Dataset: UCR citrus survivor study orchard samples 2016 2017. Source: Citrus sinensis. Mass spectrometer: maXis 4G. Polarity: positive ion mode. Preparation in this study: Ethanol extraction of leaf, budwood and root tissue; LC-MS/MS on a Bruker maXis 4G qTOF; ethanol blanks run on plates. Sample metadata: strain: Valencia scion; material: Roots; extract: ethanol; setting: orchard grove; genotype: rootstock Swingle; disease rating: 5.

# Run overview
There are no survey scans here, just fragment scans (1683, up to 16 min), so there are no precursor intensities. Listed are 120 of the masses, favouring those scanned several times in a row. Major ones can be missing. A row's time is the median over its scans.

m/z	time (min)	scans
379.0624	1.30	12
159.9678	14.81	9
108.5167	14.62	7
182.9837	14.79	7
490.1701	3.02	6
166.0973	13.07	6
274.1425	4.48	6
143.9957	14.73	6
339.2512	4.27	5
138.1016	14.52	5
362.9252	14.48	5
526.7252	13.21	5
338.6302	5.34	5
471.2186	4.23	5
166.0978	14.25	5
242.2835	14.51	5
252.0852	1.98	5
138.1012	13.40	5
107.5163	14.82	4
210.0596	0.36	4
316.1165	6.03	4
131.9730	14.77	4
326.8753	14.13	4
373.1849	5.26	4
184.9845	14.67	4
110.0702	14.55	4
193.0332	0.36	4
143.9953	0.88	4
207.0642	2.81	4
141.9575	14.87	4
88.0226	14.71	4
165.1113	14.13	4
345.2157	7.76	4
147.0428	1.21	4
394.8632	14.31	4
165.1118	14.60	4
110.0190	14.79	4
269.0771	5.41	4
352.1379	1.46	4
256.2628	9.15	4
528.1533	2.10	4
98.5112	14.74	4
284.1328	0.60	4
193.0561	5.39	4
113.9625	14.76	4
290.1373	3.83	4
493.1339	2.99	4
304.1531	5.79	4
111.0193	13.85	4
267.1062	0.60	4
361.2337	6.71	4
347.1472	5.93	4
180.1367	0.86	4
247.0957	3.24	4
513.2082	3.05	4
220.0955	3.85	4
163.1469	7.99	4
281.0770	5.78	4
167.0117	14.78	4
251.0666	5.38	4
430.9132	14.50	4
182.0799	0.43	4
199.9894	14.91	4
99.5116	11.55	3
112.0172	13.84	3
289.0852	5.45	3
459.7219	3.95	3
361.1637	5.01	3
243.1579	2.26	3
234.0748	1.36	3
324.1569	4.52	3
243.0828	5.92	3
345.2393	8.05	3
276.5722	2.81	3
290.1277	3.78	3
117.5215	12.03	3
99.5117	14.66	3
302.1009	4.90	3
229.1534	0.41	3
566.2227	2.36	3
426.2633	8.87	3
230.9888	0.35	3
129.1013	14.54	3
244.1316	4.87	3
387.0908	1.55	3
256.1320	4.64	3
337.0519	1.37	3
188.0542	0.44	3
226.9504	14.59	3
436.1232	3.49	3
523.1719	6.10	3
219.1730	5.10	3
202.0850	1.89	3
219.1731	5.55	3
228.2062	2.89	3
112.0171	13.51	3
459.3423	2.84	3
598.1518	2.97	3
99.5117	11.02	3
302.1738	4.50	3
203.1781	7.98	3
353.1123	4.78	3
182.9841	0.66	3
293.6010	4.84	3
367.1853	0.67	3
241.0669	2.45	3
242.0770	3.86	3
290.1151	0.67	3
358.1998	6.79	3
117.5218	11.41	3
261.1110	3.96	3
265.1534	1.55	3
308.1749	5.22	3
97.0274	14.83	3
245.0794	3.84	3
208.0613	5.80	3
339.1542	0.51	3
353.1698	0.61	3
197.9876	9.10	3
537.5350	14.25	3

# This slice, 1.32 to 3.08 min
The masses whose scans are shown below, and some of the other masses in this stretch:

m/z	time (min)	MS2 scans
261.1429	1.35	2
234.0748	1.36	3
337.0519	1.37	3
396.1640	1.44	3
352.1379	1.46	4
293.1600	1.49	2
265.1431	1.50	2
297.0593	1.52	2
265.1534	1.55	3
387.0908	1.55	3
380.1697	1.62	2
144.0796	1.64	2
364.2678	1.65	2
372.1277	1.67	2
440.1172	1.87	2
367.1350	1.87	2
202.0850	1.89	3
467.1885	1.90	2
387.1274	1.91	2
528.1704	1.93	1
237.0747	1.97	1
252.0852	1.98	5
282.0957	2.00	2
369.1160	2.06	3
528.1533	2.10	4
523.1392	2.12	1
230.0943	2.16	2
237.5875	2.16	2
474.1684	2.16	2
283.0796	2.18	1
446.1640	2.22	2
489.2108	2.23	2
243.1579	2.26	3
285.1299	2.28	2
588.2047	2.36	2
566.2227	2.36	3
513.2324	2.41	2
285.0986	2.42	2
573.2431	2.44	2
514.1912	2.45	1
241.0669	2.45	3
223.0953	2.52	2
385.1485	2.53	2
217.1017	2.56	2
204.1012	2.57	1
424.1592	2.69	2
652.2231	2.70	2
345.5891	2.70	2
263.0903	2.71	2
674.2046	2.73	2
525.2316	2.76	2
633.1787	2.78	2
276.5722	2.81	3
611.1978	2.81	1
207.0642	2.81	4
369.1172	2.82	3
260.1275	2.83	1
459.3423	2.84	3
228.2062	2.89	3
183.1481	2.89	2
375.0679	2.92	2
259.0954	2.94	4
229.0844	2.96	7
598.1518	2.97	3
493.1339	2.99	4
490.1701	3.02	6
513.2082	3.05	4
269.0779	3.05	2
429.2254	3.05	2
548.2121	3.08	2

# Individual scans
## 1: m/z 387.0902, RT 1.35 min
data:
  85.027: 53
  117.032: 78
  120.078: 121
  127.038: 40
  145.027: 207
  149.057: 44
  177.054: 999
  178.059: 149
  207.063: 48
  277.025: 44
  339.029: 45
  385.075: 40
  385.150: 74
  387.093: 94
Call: Likely formula C16H18O11 ([M+H]+, ion C16H19O11+). This scan alone may not settle the call.
Possible structures for C16H18O11 [M+H]+ (probability):
O-Feruloylgalactaric acid, COc1cc(C=CC(=O)OC(C(=O)O)C(O)C(O)C(O)C(=O)O)ccc1O, p=0.23
something else, p=0.77
Annotated peaks:
85.027 C4H5O2+
117.032 C8H5O+
127.038 C6H7O3+
145.027 C9H5O2+
149.057 C9H9O2+
177.054 C10H9O3+
207.063 C11H11O4+
339.029 C14H11O10+
387.093 C16H19O11+ precursor

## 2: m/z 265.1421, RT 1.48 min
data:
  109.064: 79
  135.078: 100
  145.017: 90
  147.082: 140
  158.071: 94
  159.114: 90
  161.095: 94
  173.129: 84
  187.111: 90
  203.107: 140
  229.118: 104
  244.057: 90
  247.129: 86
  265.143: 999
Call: Tentative composition C15H21O4+.

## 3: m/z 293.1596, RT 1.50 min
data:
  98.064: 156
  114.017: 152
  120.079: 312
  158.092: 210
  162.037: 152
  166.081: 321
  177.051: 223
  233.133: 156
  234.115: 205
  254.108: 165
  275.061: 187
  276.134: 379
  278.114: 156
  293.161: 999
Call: Ion formula C14H21N4O3+; adduct and structure open. This scan alone may not settle the call.

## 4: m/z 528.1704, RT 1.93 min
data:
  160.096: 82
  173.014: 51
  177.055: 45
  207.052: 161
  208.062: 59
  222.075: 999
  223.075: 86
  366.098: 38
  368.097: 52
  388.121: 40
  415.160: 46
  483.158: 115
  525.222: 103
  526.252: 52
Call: Tentative composition C23H30NO13+.
Annotated peaks:
160.096 C7H14NO3+
177.055 C10H9O3+
222.075 C11H12NO4+
223.075 C15H11O2+
368.097 C16H18NO9+
388.121 C16H22NO10+

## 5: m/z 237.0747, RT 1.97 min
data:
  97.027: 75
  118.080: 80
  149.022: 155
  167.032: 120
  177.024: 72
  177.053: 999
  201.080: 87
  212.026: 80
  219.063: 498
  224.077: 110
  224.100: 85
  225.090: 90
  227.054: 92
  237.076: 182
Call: Ion formula C12H13O5+; adduct and structure open.
Annotated peaks:
97.027 C5H5O2+
149.022 C8H5O3+ (loss of C4H8O2)
167.032 C8H7O4+ (loss of C4H6O)
177.053 C10H9O3+ (loss of C2H4O2)
219.063 C12H11O4+ (loss of H2O)
237.076 C12H13O5+ precursor

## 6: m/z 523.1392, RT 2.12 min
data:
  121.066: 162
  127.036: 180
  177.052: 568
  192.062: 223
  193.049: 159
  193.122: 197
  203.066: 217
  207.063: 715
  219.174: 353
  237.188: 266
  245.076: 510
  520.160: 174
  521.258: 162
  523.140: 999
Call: Likely formula C22H28O13 ([M+Na]+, ion C22H28NaO13+). This scan alone may not settle the call.
Possible structures for C22H28O13 [M+Na]+ (probability):
COc1cc2ccc(=O)oc2cc1OC1OC(COC2OC(C)C(O)C(O)C2O)C(O)C(O)C1O, p=0.12
Cc1cc(=O)c2c(O)cc(OC3OC(C)C(OC4OC(CO)C(O)C(O)C4O)C(O)C3O)cc2o1, p=0.03
COc1cc2ccc(=O)oc2cc1OC1OC(CO)C(O)C(O)C1OC1OC(C)C(O)C(O)C1O, p=0.03
something else, p=0.82
Annotated peaks:
127.036 C4H8NaO3+
193.049 C10H9O4+
193.122 C12H17O2+
203.066 C10H12NaO3+
207.063 C11H11O4+
219.174 C15H23O+
245.076 C12H14NaO4+
523.140 C22H28NaO13+ precursor

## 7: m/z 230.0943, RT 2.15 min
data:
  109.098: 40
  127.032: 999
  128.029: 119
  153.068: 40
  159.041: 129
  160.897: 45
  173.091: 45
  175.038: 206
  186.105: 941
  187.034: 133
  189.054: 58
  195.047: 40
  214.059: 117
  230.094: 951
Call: Ion formula C9H16N3O2S+; adduct and structure open. Class: Carboxylic acids and derivatives.
Annotated peaks:
127.032 C5H7N2S+
186.105 C8H16N3S+ (loss of CO2)
230.094 C9H16N3O2S+ precursor

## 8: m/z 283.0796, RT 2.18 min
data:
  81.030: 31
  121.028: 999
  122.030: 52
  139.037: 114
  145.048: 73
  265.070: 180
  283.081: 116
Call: Ion formula C13H15O7+; adduct and structure open.
Annotated peaks:
121.028 C7H5O2+
139.037 C7H7O3+
145.048 C6H9O4+
265.070 C13H13O6+ (loss of H2O)
283.081 C13H15O7+ precursor

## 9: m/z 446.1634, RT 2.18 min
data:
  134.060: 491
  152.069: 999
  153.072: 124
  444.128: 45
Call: Likely formula C19H27NO11 ([M+H]+, ion C19H28NO11+).
Possible structures for C19H27NO11 [M+H]+ (probability):
Lucuminamide, NC(=O)C(OC1OC(COC2OCC(O)C(O)C2O)C(O)C(O)C1O)c1ccccc1, p=0.07
CNc1ccccc1C(=O)OC1OC(COC2OCC(O)C(O)C2O)C(O)C(O)C1O (in silico), p=0.05
CNc1ccccc1C(=O)OC1OC(COC2OCC(O)(CO)C2O)C(O)C(O)C1O (in silico), p=0.03
something else, p=0.85
Annotated peaks:
134.060 C8H8NO+
152.069 C8H10NO2+

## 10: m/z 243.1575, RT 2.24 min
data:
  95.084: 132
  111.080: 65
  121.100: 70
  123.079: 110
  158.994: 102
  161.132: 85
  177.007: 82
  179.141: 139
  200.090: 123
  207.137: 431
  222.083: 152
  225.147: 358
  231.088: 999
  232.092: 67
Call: Likely formula C13H22O4 ([M+H]+, ion C13H23O4+). Some main peaks are unassigned, so the spectrum may be mixed.

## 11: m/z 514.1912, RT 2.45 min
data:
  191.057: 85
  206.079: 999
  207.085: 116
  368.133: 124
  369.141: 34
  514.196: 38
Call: Likely formula C23H31NO12 ([M+H]+, ion C23H32NO12+). Class: Quinolines and derivatives.
Possible structures for C23H31NO12 [M+H]+ (probability):
COc1cc(=O)n(C)c2c(OC3OC(COC4OC(C)C(O)C(O)C4O)C(O)C(O)C3O)cccc12 (in silico), p=0.14
something else, p=0.86
Annotated peaks:
206.079 C11H12NO3+
368.133 C17H22NO8+

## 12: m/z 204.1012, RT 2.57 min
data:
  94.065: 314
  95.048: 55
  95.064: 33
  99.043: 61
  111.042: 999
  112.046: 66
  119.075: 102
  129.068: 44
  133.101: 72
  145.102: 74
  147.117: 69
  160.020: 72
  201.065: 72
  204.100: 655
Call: Ion formula C12H14NO2+; adduct and structure open.
Possible structures for C12H13NO2 [M+H]+ (probability):
[5-(anilinomethyl)furan-2-yl]methanol, OCc1ccc(CNc2ccccc2)o1, p=0.18
something else, p=0.82
Annotated peaks:
94.065 C6H8N+
95.048 C6H7O+
99.043 C5H7O2+
111.042 C6H7O2+ (loss of C6H7N)
129.068 C10H9+ (loss of C2H5NO2)
133.101 C10H13+ (loss of C2HNO2)
204.100 C12H14NO2+ precursor

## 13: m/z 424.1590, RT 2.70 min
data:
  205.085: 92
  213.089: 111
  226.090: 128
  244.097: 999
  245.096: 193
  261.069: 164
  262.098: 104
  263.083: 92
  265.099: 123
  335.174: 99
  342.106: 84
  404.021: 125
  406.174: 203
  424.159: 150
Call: Likely formula C20H25NO9 ([M+H]+, ion C20H26NO9+). This scan alone may not settle the call.
Annotated peaks:
205.085 C12H13O3+
213.089 C14H13O2+
226.090 C7H16NO7+
244.097 C14H14NO3+
245.096 C18H13O+
424.159 C20H26NO9+ precursor

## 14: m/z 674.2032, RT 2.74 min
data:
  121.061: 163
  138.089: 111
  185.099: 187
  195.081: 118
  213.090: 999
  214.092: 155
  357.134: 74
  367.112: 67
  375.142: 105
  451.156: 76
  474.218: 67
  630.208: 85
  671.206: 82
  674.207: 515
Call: Ion formula C30H37NNaO15+; adduct and structure open. Another ion of the same compound would help confirm this.
Annotated peaks:
121.061 C6H10NaO+
138.089 C8H12NO+
213.090 C14H13O2+
375.142 C20H23O7+
630.208 C29H37NNaO13+ (loss of CO2)
674.207 C30H37NNaO15+ precursor

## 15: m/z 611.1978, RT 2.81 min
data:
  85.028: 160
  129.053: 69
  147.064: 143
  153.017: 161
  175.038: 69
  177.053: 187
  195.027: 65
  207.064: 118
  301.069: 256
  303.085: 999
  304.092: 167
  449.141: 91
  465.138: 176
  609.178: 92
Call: Neohesperidin, COc1ccc(C2CC(=O)c3c(O)cc(OC4OC(CO)C(O)C(O)C4OC4OC(C)C(O)C(O)C4O)cc3O2)cc1O or a close isomer (C28H34O15, [M+H]+). Class: Flavonoids.
Annotated peaks:
85.028 C4H5O2+
129.053 C6H9O3+
147.064 C6H11O4+
153.017 C7H5O4+
175.038 C10H7O3+
177.053 C10H9O3+
195.027 C9H7O5+
207.064 C11H11O4+
301.069 C16H13O6+
303.085 C16H15O6+
449.141 C22H25O10+
465.138 C22H25O11+

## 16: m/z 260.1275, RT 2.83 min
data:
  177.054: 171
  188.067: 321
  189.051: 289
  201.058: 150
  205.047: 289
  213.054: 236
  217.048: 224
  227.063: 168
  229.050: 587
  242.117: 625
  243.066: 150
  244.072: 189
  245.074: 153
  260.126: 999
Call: Tentative composition C15H18NO3+.

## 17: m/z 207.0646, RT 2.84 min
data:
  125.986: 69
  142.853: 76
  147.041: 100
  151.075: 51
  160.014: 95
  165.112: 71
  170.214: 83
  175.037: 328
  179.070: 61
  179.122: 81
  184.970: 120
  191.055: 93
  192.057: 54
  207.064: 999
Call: Likely formula C11H10O4 ([M+H]+, ion C11H11O4+).

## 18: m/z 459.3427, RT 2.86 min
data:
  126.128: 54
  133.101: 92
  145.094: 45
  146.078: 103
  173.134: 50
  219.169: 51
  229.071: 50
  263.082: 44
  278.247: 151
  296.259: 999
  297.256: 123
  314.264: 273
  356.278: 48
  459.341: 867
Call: Tentative composition C24H47N2O6+. Class: Organooxygen compounds.
Possible structures for C24H46N2O6 [M+H]+ (probability):
CCC1CCCNC(=O)C(C(C)O)C(OC2OC(C)C(O)C(N)C2O)CCC(C)CCC1, p=0.15
something else, p=0.85
Annotated peaks:
133.101 C10H13+
219.169 C10H23N2O3+
278.247 C18H32NO+
296.259 C18H34NO2+
297.256 C22H33+
314.264 C18H36NO3+
356.278 C20H38NO4+
459.341 C24H47N2O6+ precursor

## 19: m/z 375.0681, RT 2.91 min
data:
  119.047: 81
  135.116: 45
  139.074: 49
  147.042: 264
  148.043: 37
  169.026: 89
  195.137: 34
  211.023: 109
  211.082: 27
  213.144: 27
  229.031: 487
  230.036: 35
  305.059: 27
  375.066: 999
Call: Likely formula C16H16O9 ([M+Na]+, ion C16H16NaO9+).
Possible structures for C16H16O9 [M+Na]+ (probability):
COC(=O)C(CC(=O)O)C(OC(=O)C=Cc1ccc(O)cc1)C(=O)O (in silico), p=0.10
COC(=O)CC(C(=O)O)C(OC(=O)C=Cc1ccc(O)cc1)C(=O)O, p=0.09
something else, p=0.81
Annotated peaks:
119.047 C6H8NaO+
139.074 C8H11O2+
211.023 C9H7O6+
305.059 C13H14NaO7+ (loss of C3H2O2)
375.066 C16H16NaO9+ precursor

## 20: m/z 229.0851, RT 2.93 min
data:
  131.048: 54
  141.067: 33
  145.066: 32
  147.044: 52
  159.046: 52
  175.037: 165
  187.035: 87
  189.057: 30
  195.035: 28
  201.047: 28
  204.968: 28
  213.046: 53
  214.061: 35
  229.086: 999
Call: Tentative composition C14H13O3+.

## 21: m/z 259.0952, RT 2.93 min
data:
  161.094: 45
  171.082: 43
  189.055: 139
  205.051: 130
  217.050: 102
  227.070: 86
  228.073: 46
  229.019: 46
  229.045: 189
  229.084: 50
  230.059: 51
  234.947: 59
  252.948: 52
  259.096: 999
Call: Likely formula C15H14O4 ([M+H]+, ion C15H15O4+).

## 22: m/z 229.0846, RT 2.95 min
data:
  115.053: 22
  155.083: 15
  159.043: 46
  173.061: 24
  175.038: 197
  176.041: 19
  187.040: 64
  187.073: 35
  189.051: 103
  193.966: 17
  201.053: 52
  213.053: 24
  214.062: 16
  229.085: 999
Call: Likely formula C14H12O3 ([M+H]+, ion C14H13O3+). Class: Coumarins and derivatives.
Possible structures for C14H12O3 [M+H]+ (probability):
Seselin, CC1(C)C=Cc2c(ccc3ccc(=O)oc23)O1, p=0.09
angenomalin, C=C(C)C1Cc2c(ccc3ccc(=O)oc23)O1, p=0.07
something else, p=0.84
Annotated peaks:
115.053 C9H7+
159.043 C10H7O2+ (loss of C4H6O)
175.038 C10H7O3+ (loss of C4H6)
187.073 C12H11O2+ (loss of C2H2O)
189.051 C11H9O3+ (loss of C3H4)
201.053 C12H9O3+ (loss of C2H4)
213.053 C13H9O3+ (loss of CH4)
229.085 C14H13O3+ precursor

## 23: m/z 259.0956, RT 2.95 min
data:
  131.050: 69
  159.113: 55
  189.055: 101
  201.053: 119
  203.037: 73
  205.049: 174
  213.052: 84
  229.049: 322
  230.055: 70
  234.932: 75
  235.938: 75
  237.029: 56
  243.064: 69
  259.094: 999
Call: Likely formula C15H14O4 ([M+H]+, ion C15H15O4+).

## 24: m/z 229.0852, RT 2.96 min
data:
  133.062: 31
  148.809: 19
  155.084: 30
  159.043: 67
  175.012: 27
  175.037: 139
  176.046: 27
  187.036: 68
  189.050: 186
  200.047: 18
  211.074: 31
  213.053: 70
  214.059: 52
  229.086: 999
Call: Ion formula C14H13O3+; adduct and structure open.
Possible structures (probability):
Seselin, CC1(C)C=Cc2c(ccc3ccc(=O)oc23)O1 as [M+H]+, p=0.07
Marmesin, CC(C)(O)C1Cc2cc3ccc(=O)oc3cc2O1 as [M+H-H2O]+, p=0.05
something else, p=0.88
Annotated peaks:
155.084 C12H11+ (loss of C2H2O3)
159.043 C10H7O2+ (loss of C4H6O)
175.037 C10H7O3+ (loss of C4H6)
187.036 C11H7O3+ (loss of C3H6)
211.074 C14H11O2+ (loss of H2O)
213.053 C13H9O3+ (loss of CH4)
229.086 C14H13O3+ precursor

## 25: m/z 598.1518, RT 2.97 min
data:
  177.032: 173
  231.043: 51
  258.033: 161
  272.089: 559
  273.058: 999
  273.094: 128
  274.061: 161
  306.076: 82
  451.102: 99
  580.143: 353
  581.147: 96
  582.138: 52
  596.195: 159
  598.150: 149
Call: Tentative formulas, best first: C29H28NO13+ 0.37. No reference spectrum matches.

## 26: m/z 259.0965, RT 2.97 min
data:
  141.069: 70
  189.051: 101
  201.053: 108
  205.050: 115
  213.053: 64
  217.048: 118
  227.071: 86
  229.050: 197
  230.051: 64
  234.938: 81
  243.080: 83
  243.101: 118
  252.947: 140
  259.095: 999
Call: Ion formula C15H15O4+; adduct and structure open.

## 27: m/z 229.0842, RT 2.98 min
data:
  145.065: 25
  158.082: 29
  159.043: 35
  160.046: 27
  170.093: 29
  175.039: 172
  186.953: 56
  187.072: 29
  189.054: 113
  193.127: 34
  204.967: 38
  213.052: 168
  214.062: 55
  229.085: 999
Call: Likely formula C14H12O3 ([M+H]+, ion C14H13O3+). Class: Coumarins and derivatives. This scan alone may not settle the call.
Possible structures for C14H12O3 [M+H]+ (probability):
Seselin, CC1(C)C=Cc2c(ccc3ccc(=O)oc23)O1, p=0.08
angenomalin, C=C(C)C1Cc2c(ccc3ccc(=O)oc23)O1, p=0.07
something else, p=0.85
Annotated peaks:
145.065 C10H9O+ (loss of C4H4O2)
159.043 C10H7O2+ (loss of C4H6O)
175.039 C10H7O3+ (loss of C4H6)
189.054 C11H9O3+ (loss of C3H4)
213.052 C13H9O3+ (loss of CH4)
229.085 C14H13O3+ precursor

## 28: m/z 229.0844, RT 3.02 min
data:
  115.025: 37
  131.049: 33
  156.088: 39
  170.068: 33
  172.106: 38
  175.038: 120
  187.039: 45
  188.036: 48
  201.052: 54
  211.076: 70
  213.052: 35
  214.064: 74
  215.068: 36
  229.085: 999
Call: Tentative composition C14H13O3+.

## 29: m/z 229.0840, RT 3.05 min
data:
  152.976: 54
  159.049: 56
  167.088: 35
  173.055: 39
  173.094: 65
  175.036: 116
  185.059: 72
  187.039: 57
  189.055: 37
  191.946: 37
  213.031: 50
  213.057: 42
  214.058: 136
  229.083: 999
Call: Ion formula C14H13O3+; adduct and structure open. This scan alone may not settle the call.

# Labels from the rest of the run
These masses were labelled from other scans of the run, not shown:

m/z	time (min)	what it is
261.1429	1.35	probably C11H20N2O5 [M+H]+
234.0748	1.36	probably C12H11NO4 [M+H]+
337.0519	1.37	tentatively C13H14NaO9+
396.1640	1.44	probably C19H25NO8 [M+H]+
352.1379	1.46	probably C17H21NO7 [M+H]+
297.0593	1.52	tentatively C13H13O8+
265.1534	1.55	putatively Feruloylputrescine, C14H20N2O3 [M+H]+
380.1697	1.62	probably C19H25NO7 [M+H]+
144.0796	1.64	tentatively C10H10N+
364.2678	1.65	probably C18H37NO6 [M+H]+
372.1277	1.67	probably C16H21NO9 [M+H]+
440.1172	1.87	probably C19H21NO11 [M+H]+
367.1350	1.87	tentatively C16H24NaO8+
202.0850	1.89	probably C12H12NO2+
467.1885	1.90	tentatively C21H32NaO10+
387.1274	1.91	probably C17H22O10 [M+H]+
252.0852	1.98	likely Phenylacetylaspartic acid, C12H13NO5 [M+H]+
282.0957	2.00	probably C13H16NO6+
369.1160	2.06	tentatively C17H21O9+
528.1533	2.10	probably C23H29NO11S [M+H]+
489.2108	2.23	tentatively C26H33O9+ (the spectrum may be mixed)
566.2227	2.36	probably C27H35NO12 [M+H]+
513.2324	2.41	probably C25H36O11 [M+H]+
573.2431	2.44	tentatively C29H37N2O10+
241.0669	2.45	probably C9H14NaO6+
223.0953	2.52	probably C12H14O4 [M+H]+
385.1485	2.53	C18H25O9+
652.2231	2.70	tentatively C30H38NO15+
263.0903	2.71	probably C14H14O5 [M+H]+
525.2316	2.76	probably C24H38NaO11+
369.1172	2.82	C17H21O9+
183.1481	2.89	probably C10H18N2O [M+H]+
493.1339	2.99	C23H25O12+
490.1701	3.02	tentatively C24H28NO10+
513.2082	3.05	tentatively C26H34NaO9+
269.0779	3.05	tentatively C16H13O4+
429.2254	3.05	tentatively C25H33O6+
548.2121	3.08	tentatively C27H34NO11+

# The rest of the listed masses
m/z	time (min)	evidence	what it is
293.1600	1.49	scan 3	probably C14H21N4O3+
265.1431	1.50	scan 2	tentatively C15H21O4+
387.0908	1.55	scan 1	probably C16H18O11 [M+H]+
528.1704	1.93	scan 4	tentatively C23H30NO13+
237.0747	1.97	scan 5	C12H13O5+
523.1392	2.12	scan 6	probably C22H28O13 [M+Na]+
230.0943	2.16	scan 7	C9H16N3O2S+
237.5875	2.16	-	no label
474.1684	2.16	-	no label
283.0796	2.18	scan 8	C13H15O7+
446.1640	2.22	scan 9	probably C19H27NO11 [M+H]+
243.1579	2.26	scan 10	probably C13H22O4 [M+H]+ (the spectrum may be mixed)
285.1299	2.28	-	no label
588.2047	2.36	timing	probably [M+Na]+ of the molecule that gives 566.2227 (C27H35NO12)
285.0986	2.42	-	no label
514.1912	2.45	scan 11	probably C23H31NO12 [M+H]+
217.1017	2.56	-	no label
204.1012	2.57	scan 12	C12H14NO2+
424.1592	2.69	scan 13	probably C20H25NO9 [M+H]+
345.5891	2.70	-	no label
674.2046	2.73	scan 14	probably C30H37NNaO15+
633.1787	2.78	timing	probably [M+Na]+ of the molecule that gives 611.1978 (Neohesperidin or an isomer)
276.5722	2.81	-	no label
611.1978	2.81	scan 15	Neohesperidin or an isomer, C28H34O15 [M+H]+
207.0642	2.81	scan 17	probably C11H10O4 [M+H]+
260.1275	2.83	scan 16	tentatively C15H18NO3+
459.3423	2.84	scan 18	tentatively C24H47N2O6+
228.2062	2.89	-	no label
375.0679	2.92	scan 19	probably C16H16O9 [M+Na]+
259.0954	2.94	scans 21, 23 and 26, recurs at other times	probably C15H14O4 [M+H]+ (perhaps background, or a peak's tail)
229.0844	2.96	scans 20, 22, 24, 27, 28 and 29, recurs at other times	probably C14H12O3 [M+H]+ (perhaps background, or a peak's tail)
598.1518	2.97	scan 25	no label

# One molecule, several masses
- At 2.36 min, 2 masses probably come from one molecule, C27H35NO12: 566.2227 [M+H]+ and 588.2047 [M+Na]+.
- At 2.81 min, 2 masses probably come from one molecule, Neohesperidin or an isomer (C28H34O15): 611.1978 [M+H]+ and 633.1787 [M+Na]+.